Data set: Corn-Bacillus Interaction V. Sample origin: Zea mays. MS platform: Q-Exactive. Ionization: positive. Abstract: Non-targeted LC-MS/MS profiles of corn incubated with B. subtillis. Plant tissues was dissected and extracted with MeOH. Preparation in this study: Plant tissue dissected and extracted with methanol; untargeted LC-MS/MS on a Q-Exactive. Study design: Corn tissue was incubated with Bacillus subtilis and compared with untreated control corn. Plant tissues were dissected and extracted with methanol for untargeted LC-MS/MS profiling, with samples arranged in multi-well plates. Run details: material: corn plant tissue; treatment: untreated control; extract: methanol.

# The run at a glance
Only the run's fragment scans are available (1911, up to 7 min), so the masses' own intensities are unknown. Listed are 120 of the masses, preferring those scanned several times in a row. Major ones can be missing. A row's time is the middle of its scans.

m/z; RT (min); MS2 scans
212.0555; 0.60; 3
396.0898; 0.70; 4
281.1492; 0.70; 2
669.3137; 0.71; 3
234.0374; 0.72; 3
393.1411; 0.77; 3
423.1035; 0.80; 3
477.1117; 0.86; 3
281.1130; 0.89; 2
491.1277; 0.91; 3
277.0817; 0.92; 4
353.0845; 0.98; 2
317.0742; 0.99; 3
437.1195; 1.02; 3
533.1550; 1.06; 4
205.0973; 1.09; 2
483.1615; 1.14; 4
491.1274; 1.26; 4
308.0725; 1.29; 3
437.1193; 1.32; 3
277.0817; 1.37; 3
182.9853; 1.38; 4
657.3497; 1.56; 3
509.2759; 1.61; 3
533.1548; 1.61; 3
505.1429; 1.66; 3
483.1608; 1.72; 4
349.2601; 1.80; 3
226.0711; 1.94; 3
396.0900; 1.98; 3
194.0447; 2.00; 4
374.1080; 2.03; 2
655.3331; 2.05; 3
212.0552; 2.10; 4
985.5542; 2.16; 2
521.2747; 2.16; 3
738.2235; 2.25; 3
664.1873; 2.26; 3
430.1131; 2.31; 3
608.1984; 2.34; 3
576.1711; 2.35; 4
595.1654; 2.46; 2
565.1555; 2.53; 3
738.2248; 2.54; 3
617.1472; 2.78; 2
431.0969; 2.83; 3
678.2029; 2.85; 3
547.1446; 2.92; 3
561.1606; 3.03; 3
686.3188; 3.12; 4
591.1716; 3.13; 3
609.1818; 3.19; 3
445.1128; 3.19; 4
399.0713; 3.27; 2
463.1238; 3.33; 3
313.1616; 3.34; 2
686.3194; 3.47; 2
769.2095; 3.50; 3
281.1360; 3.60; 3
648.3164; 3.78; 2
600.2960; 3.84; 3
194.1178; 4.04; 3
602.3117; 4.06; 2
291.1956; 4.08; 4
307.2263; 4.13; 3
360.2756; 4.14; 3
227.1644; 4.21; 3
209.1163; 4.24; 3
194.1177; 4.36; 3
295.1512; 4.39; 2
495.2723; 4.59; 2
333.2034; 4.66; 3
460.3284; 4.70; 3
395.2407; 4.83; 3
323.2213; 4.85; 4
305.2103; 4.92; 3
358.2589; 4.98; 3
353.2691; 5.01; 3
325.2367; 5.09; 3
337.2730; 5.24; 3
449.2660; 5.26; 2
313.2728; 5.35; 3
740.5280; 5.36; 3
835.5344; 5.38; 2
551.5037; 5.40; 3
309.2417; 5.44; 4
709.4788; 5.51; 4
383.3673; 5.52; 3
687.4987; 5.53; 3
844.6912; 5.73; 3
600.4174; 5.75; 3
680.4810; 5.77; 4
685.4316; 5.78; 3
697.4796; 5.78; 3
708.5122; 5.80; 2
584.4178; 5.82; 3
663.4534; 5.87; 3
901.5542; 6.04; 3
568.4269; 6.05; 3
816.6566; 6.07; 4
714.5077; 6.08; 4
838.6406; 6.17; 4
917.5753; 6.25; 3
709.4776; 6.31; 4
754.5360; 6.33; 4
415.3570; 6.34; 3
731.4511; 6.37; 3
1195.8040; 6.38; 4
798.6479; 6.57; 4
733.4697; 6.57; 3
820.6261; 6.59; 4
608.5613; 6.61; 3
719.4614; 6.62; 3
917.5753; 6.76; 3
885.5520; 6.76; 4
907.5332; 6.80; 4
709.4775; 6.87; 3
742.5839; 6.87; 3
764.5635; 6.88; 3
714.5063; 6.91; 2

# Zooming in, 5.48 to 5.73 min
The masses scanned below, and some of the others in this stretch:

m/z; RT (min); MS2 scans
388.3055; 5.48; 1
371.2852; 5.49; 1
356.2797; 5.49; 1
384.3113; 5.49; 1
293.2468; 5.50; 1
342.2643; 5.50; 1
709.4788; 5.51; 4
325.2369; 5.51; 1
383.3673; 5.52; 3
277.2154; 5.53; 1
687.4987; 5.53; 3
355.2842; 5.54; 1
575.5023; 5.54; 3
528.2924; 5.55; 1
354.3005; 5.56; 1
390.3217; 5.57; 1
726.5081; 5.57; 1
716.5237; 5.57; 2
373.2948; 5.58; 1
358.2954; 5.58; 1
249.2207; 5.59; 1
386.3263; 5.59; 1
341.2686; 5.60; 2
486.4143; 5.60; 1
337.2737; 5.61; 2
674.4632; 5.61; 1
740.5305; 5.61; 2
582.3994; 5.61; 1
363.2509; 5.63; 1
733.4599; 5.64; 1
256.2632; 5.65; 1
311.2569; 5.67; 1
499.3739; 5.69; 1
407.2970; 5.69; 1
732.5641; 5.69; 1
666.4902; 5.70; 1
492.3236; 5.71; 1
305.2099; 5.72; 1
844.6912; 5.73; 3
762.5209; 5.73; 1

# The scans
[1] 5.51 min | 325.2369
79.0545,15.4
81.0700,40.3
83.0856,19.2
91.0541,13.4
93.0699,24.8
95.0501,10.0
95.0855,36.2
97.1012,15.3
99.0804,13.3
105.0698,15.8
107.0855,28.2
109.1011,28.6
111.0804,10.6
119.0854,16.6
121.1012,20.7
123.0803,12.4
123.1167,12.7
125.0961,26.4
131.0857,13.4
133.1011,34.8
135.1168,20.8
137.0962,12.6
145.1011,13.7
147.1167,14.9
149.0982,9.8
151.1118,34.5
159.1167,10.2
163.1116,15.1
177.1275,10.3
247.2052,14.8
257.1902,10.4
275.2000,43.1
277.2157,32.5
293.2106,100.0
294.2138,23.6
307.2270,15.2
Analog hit: FA 18:2;O3 | [M+H-H2O]+ | delta +14.0157 | +CH2. That gives C19H33O4+. The formula is firmer than the structure.
Assigned peaks:
  307.2270: C19H31O3+
  293.2106: C18H29O3+
  275.2000: C18H27O2+
  257.1902: C18H25O+
  177.1275: C12H17O+
  163.1116: C11H15O+
  159.1167: C12H15+
  151.1118: C10H15O+
  147.1167: C11H15+
  145.1011: C11H13+
  137.0962: C9H13O+
  135.1168: C10H15+
  133.1011: C10H13+
  131.0857: C10H11+
  125.0961: C8H13O+
  123.1167: C9H15+
  123.0803: C8H11O+
  121.1012: C9H13+
  119.0854: C9H11+
  111.0804: C7H11O+
  109.1011: C8H13+
  107.0855: C8H11+
  105.0698: C8H9+
  97.1012: C7H13+
  95.0855: C7H11+
  95.0501: C6H7O+
  93.0699: C7H9+
  91.0541: C7H7+
  83.0856: C6H11+
  81.0700: C6H9+
  79.0545: C6H7+

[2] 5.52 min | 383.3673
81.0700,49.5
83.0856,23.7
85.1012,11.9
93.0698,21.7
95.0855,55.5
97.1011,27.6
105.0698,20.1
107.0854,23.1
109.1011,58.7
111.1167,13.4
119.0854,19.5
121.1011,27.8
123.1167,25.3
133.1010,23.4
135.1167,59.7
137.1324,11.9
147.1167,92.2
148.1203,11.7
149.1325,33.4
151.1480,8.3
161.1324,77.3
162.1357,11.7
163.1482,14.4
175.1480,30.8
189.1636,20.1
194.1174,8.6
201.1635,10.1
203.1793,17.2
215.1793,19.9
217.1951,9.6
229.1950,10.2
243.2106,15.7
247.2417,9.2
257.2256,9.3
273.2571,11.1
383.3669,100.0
Ion formula C28H47+; adduct and structure open. Likely class: Steroids and steroid derivatives.
Assigned peaks:
  383.3669: C28H47+ (precursor)
  273.2571: C20H33+
  257.2256: C19H29+
  247.2417: C18H31+
  243.2106: C18H27+
  229.1950: C17H25+
  217.1951: C16H25+
  215.1793: C16H23+
  203.1793: C15H23+
  201.1635: C15H21+
  189.1636: C14H21+
  175.1480: C13H19+
  163.1482: C12H19+
  161.1324: C12H17+
  151.1480: C11H19+
  149.1325: C11H17+
  147.1167: C11H15+
  137.1324: C10H17+
  135.1167: C10H15+
  133.1010: C10H13+
  123.1167: C9H15+
  121.1011: C9H13+
  119.0854: C9H11+
  111.1167: C8H15+
  109.1011: C8H13+
  107.0854: C8H11+
  105.0698: C8H9+
  97.1011: C7H13+
  95.0855: C7H11+
  93.0698: C7H9+
  85.1012: C6H13+
  83.0856: C6H11+
  81.0700: C6H9+
Possible structures (probability):
  Campesterol, CC(C)C(C)CCC(C)C1CCC2C3CC=C4CC(O)CCC4(C)C3CCC12C as [M+H-H2O]+ 0.26
  6alpha-hydroxycampestanol, CC(C)C(C)CCC(C)C1CCC2C3CC(O)C4CC(O)CCC4(C)C3CCC12C as [M+H-2H2O]+ 0.04
  other 0.70

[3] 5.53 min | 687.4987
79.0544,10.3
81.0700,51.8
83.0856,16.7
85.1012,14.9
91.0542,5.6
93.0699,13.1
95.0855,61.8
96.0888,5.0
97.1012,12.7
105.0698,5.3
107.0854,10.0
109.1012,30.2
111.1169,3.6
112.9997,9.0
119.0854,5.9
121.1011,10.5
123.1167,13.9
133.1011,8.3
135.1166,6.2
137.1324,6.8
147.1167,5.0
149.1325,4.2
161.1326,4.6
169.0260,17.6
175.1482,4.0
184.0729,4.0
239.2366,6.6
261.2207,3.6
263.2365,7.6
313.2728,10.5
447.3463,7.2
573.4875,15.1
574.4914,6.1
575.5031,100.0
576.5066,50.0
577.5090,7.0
Ion C38H72O8P+, likely [M+H]+ of C38H71O8P; structure open. Likely class: Glycerophospholipids.
Assigned peaks:
  575.5031: C37H67O4+
  573.4875: C37H65O4+
  447.3463: C28H47O4+
  313.2728: C19H37O3+
  263.2365: C18H31O+
  239.2366: C16H31O+
  169.0260: C4H10O5P+
  161.1326: C12H17+
  149.1325: C11H17+
  147.1167: C11H15+
  137.1324: C10H17+
  135.1166: C10H15+
  133.1011: C10H13+
  123.1167: C9H15+
  121.1011: C9H13+
  119.0854: C9H11+
  112.9997: CH6O4P+
  109.1012: C8H13+
  107.0854: C8H11+
  105.0698: C8H9+
  97.1012: C7H13+
  95.0855: C7H11+
  93.0699: C7H9+
  91.0542: C7H7+
  85.1012: C6H13+
  83.0856: C6H11+
  81.0700: C6H9+
  79.0544: C6H7+

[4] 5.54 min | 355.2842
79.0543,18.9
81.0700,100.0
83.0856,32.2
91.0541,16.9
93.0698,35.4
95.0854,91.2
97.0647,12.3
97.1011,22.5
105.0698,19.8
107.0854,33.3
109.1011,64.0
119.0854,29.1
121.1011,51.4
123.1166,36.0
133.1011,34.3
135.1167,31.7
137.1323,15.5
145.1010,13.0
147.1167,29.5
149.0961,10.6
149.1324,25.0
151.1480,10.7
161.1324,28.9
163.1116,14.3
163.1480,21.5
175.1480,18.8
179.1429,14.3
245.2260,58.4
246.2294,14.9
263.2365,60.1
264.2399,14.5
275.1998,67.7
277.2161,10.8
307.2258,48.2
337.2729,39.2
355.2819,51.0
[M+H]+ of C21H38O4. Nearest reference: MG 18:2; the fit is partial. The chain is known only by its carbons and double bonds.
Assigned peaks:
  355.2819: C21H39O4+ (precursor)
  337.2729: C21H37O3+
  263.2365: C18H31O+
  245.2260: C18H29+
  175.1480: C13H19+
  163.1480: C12H19+
  161.1324: C12H17+
  151.1480: C11H19+
  149.1324: C11H17+
  147.1167: C11H15+
  137.1323: C10H17+
  135.1167: C10H15+
  133.1011: C10H13+
  123.1166: C9H15+
  121.1011: C9H13+
  119.0854: C9H11+
  109.1011: C8H13+
  107.0854: C8H11+
  105.0698: C8H9+
  97.1011: C7H13+
  97.0647: C6H9O+
  95.0854: C7H11+
  93.0698: C7H9+
  91.0541: C7H7+
  83.0856: C6H11+
  81.0700: C6H9+
  79.0543: C6H7+

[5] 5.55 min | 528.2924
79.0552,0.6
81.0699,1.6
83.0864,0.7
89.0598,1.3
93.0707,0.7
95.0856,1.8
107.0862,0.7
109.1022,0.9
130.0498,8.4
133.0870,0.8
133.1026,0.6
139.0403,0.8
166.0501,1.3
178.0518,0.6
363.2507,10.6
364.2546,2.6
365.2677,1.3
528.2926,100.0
Best ion formula, uncertain: C28H43NNaO7+.
Assigned peaks:
  528.2926: C28H43NNaO7+ (precursor)
  363.2507: C20H36NaO4+
  166.0501: C8H8NO3+
  130.0498: C5H8NO3+
  107.0862: C8H11+
  95.0856: C7H11+
  93.0707: C7H9+
  83.0864: C6H11+
  81.0699: C6H9+

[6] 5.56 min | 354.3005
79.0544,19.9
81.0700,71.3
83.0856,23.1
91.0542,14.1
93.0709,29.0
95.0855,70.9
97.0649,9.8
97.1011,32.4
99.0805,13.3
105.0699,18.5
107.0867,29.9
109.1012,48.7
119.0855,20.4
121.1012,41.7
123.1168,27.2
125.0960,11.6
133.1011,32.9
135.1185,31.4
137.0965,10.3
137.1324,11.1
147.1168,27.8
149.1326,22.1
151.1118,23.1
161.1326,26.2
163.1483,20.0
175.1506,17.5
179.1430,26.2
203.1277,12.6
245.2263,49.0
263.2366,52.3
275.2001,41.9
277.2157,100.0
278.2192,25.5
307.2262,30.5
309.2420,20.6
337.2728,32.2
Ion formula C21H40NO3+; adduct and structure open.
Assigned peaks:
  337.2728: C21H37O3+
  309.2420: C19H33O3+
  277.2157: C18H29O2+
  263.2366: C18H31O+
  245.2263: C18H29+
  179.1430: C12H19O+
  163.1483: C12H19+
  161.1326: C12H17+
  151.1118: C10H15O+
  149.1326: C11H17+
  147.1168: C11H15+
  137.1324: C10H17+
  137.0965: C9H13O+
  133.1011: C10H13+
  125.0960: C8H13O+
  123.1168: C9H15+
  121.1012: C9H13+
  119.0855: C9H11+
  109.1012: C8H13+
  105.0699: C8H9+
  99.0805: C6H11O+
  97.1011: C7H13+
  97.0649: C6H9O+
  95.0855: C7H11+
  91.0542: C7H7+
  83.0856: C6H11+
  81.0700: C6H9+
  79.0544: C6H7+

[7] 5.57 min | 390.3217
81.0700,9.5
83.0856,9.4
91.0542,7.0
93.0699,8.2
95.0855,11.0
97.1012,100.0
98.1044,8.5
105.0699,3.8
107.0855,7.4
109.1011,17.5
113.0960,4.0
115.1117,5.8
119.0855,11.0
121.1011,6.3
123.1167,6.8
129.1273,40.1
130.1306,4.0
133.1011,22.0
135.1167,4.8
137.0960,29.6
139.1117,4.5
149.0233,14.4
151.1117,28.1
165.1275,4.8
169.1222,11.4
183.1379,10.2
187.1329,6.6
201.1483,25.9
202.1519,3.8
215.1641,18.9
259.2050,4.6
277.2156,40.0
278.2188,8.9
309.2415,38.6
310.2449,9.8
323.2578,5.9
Best ion formula, uncertain: C21H44NO5+.
Assigned peaks:
  323.2578: C20H35O3+
  309.2415: C19H33O3+
  277.2156: C18H29O2+
  259.2050: C18H27O+
  215.1641: C12H23O3+
  201.1483: C11H21O3+
  187.1329: C10H19O3+
  183.1379: C11H19O2+
  169.1222: C10H17O2+
  165.1275: C11H17O+
  151.1117: C10H15O+
  139.1117: C9H15O+
  137.0960: C9H13O+
  135.1167: C10H15+
  133.1011: C10H13+
  129.1273: C8H17O+
  123.1167: C9H15+
  121.1011: C9H13+
  119.0855: C9H11+
  115.1117: C7H15O+
  113.0960: C7H13O+
  109.1011: C8H13+
  107.0855: C8H11+
  97.1012: C7H13+
  95.0855: C7H11+
  93.0699: C7H9+
  91.0542: C7H7+
  83.0856: C6H11+
  81.0700: C6H9+

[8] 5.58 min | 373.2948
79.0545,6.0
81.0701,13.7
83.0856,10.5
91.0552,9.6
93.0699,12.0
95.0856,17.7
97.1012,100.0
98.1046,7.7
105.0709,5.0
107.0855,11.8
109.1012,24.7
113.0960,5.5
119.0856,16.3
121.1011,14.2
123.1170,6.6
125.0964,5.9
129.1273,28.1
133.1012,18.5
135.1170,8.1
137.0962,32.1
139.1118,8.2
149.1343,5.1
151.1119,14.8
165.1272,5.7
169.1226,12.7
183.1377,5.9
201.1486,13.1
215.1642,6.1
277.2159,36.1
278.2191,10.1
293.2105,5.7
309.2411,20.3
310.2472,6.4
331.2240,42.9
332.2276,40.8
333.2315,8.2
Best ion formula, uncertain: C21H41O5+.
Assigned peaks:
  309.2411: C19H33O3+
  293.2105: C18H29O3+
  277.2159: C18H29O2+
  215.1642: C12H23O3+
  201.1486: C11H21O3+
  183.1377: C11H19O2+
  169.1226: C10H17O2+
  165.1272: C11H17O+
  151.1119: C10H15O+
  139.1118: C9H15O+
  137.0962: C9H13O+
  135.1170: C10H15+
  133.1012: C10H13+
  129.1273: C8H17O+
  125.0964: C8H13O+
  123.1170: C9H15+
  121.1011: C9H13+
  119.0856: C9H11+
  113.0960: C7H13O+
  109.1012: C8H13+
  107.0855: C8H11+
  97.1012: C7H13+
  95.0856: C7H11+
  93.0699: C7H9+
  91.0552: C7H7+
  83.0856: C6H11+
  81.0701: C6H9+
  79.0545: C6H7+

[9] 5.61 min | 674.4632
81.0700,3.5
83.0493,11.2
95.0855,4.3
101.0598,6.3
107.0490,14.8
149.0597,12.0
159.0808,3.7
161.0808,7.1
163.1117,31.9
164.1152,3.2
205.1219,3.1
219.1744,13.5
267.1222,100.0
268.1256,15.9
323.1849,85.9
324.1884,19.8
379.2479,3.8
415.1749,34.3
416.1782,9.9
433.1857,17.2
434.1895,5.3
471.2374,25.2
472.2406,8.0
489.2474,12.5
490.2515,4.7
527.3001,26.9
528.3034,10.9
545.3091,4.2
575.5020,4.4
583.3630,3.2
Likely CC(C)(C)c1cc(CCC(=O)OCC(CO)(CO)COC(=O)CCc2cc(C(C)(C)C)c(O)c(C(C)(C)C)c2)cc(C(C)(C)C)c1O (C39H60O8, [M+NH4]+). Likely class: Benzene and substituted derivatives.
Assigned peaks:
  545.3091: C31H45O8+
  489.2474: C27H37O8+
  433.1857: C23H29O8+
  323.1849: C18H27O5+
  267.1222: C14H19O5+
  219.1744: C15H23O+ (*Cc1cc(C(C)(C)C)c(O)c(C(C)(C)C)c1)
  163.1117: C11H15O+
  161.0808: C7H13O4+
  149.0597: C9H9O2+
  107.0490: C7H7O+ hydroxybenzyl
  101.0598: C5H9O2+
  95.0855: C7H11+
  83.0493: C5H7O+
Possible structures for C39H60O8 [M+NH4]+ (probability):
  CC(C)(C)c1cc(CCC(=O)OCC(CO)(CO)COC(=O)CCc2cc(C(C)(C)C)c(O)c(C(C)(C)C)c2)cc(C(C)(C)C)c1O 0.75
  other 0.25

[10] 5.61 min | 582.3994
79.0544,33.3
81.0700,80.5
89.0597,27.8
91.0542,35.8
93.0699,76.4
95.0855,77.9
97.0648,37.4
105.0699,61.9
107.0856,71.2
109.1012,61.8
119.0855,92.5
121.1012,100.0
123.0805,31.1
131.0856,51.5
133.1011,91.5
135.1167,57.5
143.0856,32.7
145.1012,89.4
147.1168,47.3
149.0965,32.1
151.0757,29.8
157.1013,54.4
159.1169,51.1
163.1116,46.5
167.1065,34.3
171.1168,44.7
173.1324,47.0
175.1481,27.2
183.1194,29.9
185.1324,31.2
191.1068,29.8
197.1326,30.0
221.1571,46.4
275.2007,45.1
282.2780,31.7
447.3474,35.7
Best ion formula, uncertain: C32H56NO8+.
Assigned peaks:
  447.3474: C28H47O4+
  282.2780: C18H36NO+
  275.2007: C18H27O2+
  197.1326: C15H17+
  191.1068: C12H15O2+
  185.1324: C14H17+
  175.1481: C13H19+
  173.1324: C13H17+
  171.1168: C13H15+
  167.1065: C10H15O2+
  163.1116: C11H15O+
  159.1169: C12H15+
  157.1013: C12H13+
  151.0757: C9H11O2+
  149.0965: C10H13O+
  147.1168: C11H15+
  145.1012: C11H13+
  143.0856: C11H11+
  135.1167: C10H15+
  133.1011: C10H13+
  131.0856: C10H11+
  123.0805: C8H11O+
  121.1012: C9H13+
  119.0855: C9H11+
  109.1012: C8H13+
  107.0856: C8H11+
  105.0699: C8H9+
  97.0648: C6H9O+
  95.0855: C7H11+
  93.0699: C7H9+
  91.0542: C7H7+
  81.0700: C6H9+
  79.0544: C6H7+

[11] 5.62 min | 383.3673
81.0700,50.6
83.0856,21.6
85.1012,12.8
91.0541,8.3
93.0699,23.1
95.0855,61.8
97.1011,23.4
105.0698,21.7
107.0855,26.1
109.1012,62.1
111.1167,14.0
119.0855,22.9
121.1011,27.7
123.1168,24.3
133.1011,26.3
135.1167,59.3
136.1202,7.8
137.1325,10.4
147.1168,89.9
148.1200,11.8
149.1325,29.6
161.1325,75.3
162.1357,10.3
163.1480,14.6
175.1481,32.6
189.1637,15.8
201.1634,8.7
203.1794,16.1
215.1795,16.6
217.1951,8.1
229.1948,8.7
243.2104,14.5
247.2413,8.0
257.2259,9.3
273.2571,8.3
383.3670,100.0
Ion formula C28H47+; adduct and structure open.
Assigned peaks:
  383.3670: C28H47+ (precursor)
  273.2571: C20H33+
  257.2259: C19H29+
  247.2413: C18H31+
  243.2104: C18H27+
  229.1948: C17H25+
  217.1951: C16H25+
  215.1795: C16H23+
  203.1794: C15H23+
  201.1634: C15H21+
  189.1637: C14H21+
  175.1481: C13H19+
  163.1480: C12H19+
  161.1325: C12H17+
  149.1325: C11H17+
  147.1168: C11H15+
  137.1325: C10H17+
  135.1167: C10H15+
  133.1011: C10H13+
  123.1168: C9H15+
  121.1011: C9H13+
  119.0855: C9H11+
  111.1167: C8H15+
  109.1012: C8H13+
  107.0855: C8H11+
  105.0698: C8H9+
  97.1011: C7H13+
  95.0855: C7H11+
  93.0699: C7H9+
  91.0541: C7H7+
  85.1012: C6H13+
  83.0856: C6H11+
  81.0700: C6H9+
Possible structures (probability):
  Campesterol, CC(C)C(C)CCC(C)C1CCC2C3CC=C4CC(O)CCC4(C)C3CCC12C as [M+H-H2O]+ 0.26
  6alpha-hydroxycampestanol, CC(C)C(C)CCC(C)C1CCC2C3CC(O)C4CC(O)CCC4(C)C3CCC12C as [M+H-2H2O]+ 0.04
  other 0.70

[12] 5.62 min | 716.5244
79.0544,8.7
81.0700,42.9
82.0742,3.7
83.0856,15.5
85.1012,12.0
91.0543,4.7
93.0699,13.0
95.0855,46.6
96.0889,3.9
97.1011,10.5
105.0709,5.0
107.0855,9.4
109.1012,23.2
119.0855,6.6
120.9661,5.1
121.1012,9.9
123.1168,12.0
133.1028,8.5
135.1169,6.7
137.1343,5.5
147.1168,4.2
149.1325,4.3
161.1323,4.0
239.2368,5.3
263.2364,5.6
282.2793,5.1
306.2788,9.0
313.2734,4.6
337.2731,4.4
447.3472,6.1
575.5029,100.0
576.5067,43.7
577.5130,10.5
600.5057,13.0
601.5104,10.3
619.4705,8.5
PE 34:2, C39H74NO8P, [M+H]+; phosphatidylethanolamine by its class-specific fragments.
Assigned peaks:
  619.4705: C34H68O7P+
  575.5029: C37H67O4+
  447.3472: C28H47O4+
  337.2731: C21H37O3+
  313.2734: C19H37O3+
  306.2788: C20H36NO+
  282.2793: C18H36NO+
  263.2364: C18H31O+
  239.2368: C16H31O+
  161.1323: C12H17+
  149.1325: C11H17+
  147.1168: C11H15+
  135.1169: C10H15+
  123.1168: C9H15+
  121.1012: C9H13+
  119.0855: C9H11+
  109.1012: C8H13+
  107.0855: C8H11+
  97.1011: C7H13+
  95.0855: C7H11+
  93.0699: C7H9+
  91.0543: C7H7+
  85.1012: C6H13+
  83.0856: C6H11+
  81.0700: C6H9+
  79.0544: C6H7+

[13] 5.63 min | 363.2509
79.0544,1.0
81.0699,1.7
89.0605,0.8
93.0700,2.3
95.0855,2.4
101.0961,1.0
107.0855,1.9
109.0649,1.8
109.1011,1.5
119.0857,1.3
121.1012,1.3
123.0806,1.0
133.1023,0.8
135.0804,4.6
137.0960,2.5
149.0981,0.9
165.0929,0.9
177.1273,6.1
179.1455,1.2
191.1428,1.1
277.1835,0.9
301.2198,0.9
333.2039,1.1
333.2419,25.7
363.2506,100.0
Ion formula C20H36NaO4+; adduct and structure open. Another ion of the same compound would help confirm this.

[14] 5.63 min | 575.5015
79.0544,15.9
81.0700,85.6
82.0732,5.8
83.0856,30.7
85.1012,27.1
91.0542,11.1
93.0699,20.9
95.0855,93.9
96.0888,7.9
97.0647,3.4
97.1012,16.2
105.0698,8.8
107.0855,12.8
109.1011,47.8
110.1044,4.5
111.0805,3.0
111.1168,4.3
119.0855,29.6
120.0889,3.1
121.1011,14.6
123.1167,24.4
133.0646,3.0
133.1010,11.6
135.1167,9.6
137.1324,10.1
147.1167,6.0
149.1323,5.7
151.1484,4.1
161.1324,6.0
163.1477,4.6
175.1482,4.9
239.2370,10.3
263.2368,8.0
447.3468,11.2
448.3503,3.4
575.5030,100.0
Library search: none. Candidate ion formulas, none certain: C37H67O4+, score 0.66. Under C37H67O4+: assigned product ions: 447.3468 C28H47O4+, 263.2368 C18H31O+, 239.2370 C16H31O+, 175.1482 C13H19+, 163.1477 C12H19+, 161.1324 C12H17+, 151.1484 C11H19+, 149.1323 C11H17+, 147.1167 C11H15+, 137.1324 C10H17+, 135.1167 C10H15+, 133.1010 C10H13+, 123.1167 C9H15+, 121.1011 C9H13+, 119.0855 C9H11+, 111.1168 C8H15+, 109.1011 C8H13+, 107.0855 C8H11+, 105.0698 C8H9+, 97.1012 C7H13+, 95.0855 C7H11+, 93.0699 C7H9+, 91.0542 C7H7+, 85.1012 C6H13+, 83.0856 C6H11+, 81.0700 C6H9+, 79.0544 C6H7+.

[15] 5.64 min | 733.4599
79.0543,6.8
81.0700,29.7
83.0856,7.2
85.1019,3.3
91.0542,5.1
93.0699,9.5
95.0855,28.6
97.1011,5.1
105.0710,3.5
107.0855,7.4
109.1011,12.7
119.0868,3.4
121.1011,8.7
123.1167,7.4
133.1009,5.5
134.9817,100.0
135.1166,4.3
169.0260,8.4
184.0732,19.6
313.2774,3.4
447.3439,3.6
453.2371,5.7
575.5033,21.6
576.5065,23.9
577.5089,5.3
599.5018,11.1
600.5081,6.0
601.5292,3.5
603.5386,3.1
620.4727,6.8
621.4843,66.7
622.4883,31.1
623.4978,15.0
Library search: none. Formula: undetermined. By mass alone: 133.1009 C10H13+, 123.1167 C9H15+, 121.1011 C9H13+, 109.1011 C8H13+, 107.0855 C8H11+, 97.1011 C7H13+, 95.0855 C7H11+, 93.0699 C7H9+, 91.0542 C7H7+, 83.0856 C6H11+, 81.0700 C6H9+, 79.0543 C6H7+.

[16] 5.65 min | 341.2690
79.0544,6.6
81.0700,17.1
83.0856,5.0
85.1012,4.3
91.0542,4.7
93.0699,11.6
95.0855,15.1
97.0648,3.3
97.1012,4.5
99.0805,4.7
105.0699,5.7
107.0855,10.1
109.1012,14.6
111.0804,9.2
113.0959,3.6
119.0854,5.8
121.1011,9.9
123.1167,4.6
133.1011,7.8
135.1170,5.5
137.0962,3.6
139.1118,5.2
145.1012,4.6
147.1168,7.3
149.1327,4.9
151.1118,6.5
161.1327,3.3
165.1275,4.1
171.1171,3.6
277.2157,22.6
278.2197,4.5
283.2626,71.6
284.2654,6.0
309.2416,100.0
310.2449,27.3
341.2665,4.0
Ion C20H37O4+, likely [M+H]+ of C20H36O4; structure open.
Assigned peaks:
  341.2665: C20H37O4+ (precursor)
  309.2416: C19H33O3+
  283.2626: C18H35O2+
  277.2157: C18H29O2+
  165.1275: C11H17O+
  151.1118: C10H15O+
  149.1327: C11H17+
  147.1168: C11H15+
  145.1012: C11H13+
  139.1118: C9H15O+
  135.1170: C10H15+
  133.1011: C10H13+
  123.1167: C9H15+
  121.1011: C9H13+
  119.0854: C9H11+
  111.0804: C7H11O+
  109.1012: C8H13+
  107.0855: C8H11+
  105.0699: C8H9+
  99.0805: C6H11O+
  97.1012: C7H13+
  95.0855: C7H11+
  93.0699: C7H9+
  91.0542: C7H7+
  85.1012: C6H13+
  83.0856: C6H11+
  81.0700: C6H9+
  79.0544: C6H7+

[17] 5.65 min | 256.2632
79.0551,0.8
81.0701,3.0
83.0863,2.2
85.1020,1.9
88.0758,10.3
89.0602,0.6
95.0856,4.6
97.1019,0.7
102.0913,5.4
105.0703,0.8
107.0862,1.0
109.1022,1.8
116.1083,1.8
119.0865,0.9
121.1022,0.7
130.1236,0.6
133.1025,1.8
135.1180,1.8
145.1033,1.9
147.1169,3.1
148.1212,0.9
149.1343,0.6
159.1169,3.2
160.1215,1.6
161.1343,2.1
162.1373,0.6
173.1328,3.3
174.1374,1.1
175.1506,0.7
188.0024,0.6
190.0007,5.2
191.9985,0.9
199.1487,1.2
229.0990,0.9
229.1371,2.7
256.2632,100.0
Ion C16H34NO+, likely [M+H]+ of C16H33NO; structure open.

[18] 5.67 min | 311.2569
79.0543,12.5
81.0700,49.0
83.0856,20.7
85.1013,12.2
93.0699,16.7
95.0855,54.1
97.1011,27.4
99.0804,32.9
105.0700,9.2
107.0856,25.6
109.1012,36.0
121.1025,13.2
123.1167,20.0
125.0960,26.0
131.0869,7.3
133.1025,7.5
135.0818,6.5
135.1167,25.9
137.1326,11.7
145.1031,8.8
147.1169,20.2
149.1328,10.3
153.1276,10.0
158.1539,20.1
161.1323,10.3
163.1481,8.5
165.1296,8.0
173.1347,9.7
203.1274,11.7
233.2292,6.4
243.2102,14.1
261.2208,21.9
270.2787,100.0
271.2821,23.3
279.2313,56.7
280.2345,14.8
Ion formula C19H35O3+; adduct and structure open. Likely class: Fatty Acyls.
Assigned peaks:
  279.2313: C18H31O2+
  261.2208: C18H29O+
  243.2102: C18H27+
  163.1481: C12H19+
  161.1323: C12H17+
  153.1276: C10H17O+
  149.1328: C11H17+
  147.1169: C11H15+
  137.1326: C10H17+
  135.1167: C10H15+
  125.0960: C8H13O+
  123.1167: C9H15+
  109.1012: C8H13+
  107.0856: C8H11+
  105.0700: C8H9+
  99.0804: C6H11O+
  97.1011: C7H13+
  95.0855: C7H11+
  93.0699: C7H9+
  85.1013: C6H13+
  83.0856: C6H11+
  81.0700: C6H9+
  79.0543: C6H7+

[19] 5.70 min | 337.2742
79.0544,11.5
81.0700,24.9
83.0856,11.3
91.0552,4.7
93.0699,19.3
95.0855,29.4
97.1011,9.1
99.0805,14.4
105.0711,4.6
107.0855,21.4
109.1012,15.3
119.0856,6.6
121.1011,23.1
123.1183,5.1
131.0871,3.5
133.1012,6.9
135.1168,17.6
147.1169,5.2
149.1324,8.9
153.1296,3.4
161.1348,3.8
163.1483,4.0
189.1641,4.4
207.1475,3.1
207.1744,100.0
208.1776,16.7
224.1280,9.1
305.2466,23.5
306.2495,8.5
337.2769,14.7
Elutes with scan 4, and together they fit one molecule, C21H38O4, as [M+H]+ there and [M+H-H2O]+ here. That would make the ion C21H37O3+.
Assigned peaks:
  337.2769: C21H37O3+ (precursor)
  207.1744: C14H23O+
  189.1641: C14H21+
  163.1483: C12H19+
  149.1324: C11H17+
  147.1169: C11H15+
  135.1168: C10H15+
  133.1012: C10H13+
  121.1011: C9H13+
  119.0856: C9H11+
  109.1012: C8H13+
  107.0855: C8H11+
  99.0805: C6H11O+
  97.1011: C7H13+
  95.0855: C7H11+
  93.0699: C7H9+
  83.0856: C6H11+
  81.0700: C6H9+
  79.0544: C6H7+

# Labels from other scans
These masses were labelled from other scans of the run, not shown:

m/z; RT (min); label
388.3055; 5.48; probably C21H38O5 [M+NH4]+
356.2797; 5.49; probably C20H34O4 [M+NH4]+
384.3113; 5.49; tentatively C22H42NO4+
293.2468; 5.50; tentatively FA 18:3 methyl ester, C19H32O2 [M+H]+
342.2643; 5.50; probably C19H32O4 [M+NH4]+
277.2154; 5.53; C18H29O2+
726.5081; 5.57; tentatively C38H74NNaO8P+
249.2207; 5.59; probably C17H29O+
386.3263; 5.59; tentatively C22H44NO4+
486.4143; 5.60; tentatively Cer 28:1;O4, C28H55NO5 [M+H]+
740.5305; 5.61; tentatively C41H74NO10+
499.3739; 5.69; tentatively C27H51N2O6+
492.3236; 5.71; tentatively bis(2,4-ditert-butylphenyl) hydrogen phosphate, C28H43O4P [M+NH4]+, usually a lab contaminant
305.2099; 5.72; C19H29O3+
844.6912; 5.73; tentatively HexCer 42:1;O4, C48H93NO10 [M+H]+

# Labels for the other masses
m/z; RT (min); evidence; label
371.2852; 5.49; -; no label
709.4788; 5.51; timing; probably [M+Na]+ of the molecule that gives 687.4987 (C38H71O8P)
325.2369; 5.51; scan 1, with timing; probably [M+H]+ of the molecule that gives 342.2643 (C19H32O4)
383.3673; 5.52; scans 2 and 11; C28H47+
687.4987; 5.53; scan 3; probably C38H71O8P [M+H]+
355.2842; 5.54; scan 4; tentatively MG 18:2 or an isomer, C21H38O4 [M+H]+
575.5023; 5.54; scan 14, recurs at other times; no label (perhaps background, or a peak's tail)
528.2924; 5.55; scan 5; tentatively C28H43NNaO7+
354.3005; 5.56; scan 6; C21H40NO3+
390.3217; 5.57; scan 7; tentatively C21H44NO5+
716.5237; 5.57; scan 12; PE 34:2, C39H74NO8P [M+H]+
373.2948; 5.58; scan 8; tentatively C21H41O5+
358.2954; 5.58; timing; probably [M+NH4]+ of the molecule that gives 341.2686 (C20H36O4)
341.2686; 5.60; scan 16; probably C20H36O4 [M+H]+
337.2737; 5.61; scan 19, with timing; probably [M+H-H2O]+ of the molecule that gives 355.2842 (tentatively MG 18:2 or an isomer)
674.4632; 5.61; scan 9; likely CC(C)(C)c1cc(CCC(=O)OCC(CO)(CO)COC(=O)CCc2cc(C(C)(C)C)c(O)c(C(C)(C)C)c2)cc(C(C)(C)C)c1O, C39H60O8 [M+NH4]+, usually a lab contaminant
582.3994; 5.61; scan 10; tentatively C32H56NO8+
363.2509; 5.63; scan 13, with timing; probably [M+Na]+ of the molecule that gives 341.2686 (C20H36O4)
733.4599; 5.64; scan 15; no label
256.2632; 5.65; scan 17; probably C16H33NO [M+H]+
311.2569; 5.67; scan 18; C19H35O3+
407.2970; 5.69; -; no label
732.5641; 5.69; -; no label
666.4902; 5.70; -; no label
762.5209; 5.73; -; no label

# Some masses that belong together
- At 5.50 min, 2 masses probably come from one molecule, C19H32O4: 342.2643 [M+NH4]+ and 325.2369 [M+H]+.
- At 5.53 min, 2 masses probably come from one molecule, C38H71O8P: 687.4987 [M+H]+ and 709.4788 [M+Na]+.
- At 5.54 min, 2 masses probably come from one molecule, tentatively MG 18:2 or an isomer (C21H38O4): 355.2842 [M+H]+ and 337.2737 [M+H-H2O]+.
- At 5.60 min, 3 masses probably come from one molecule, C20H36O4: 341.2686 [M+H]+, 363.2509 [M+Na]+ and 358.2954 [M+NH4]+.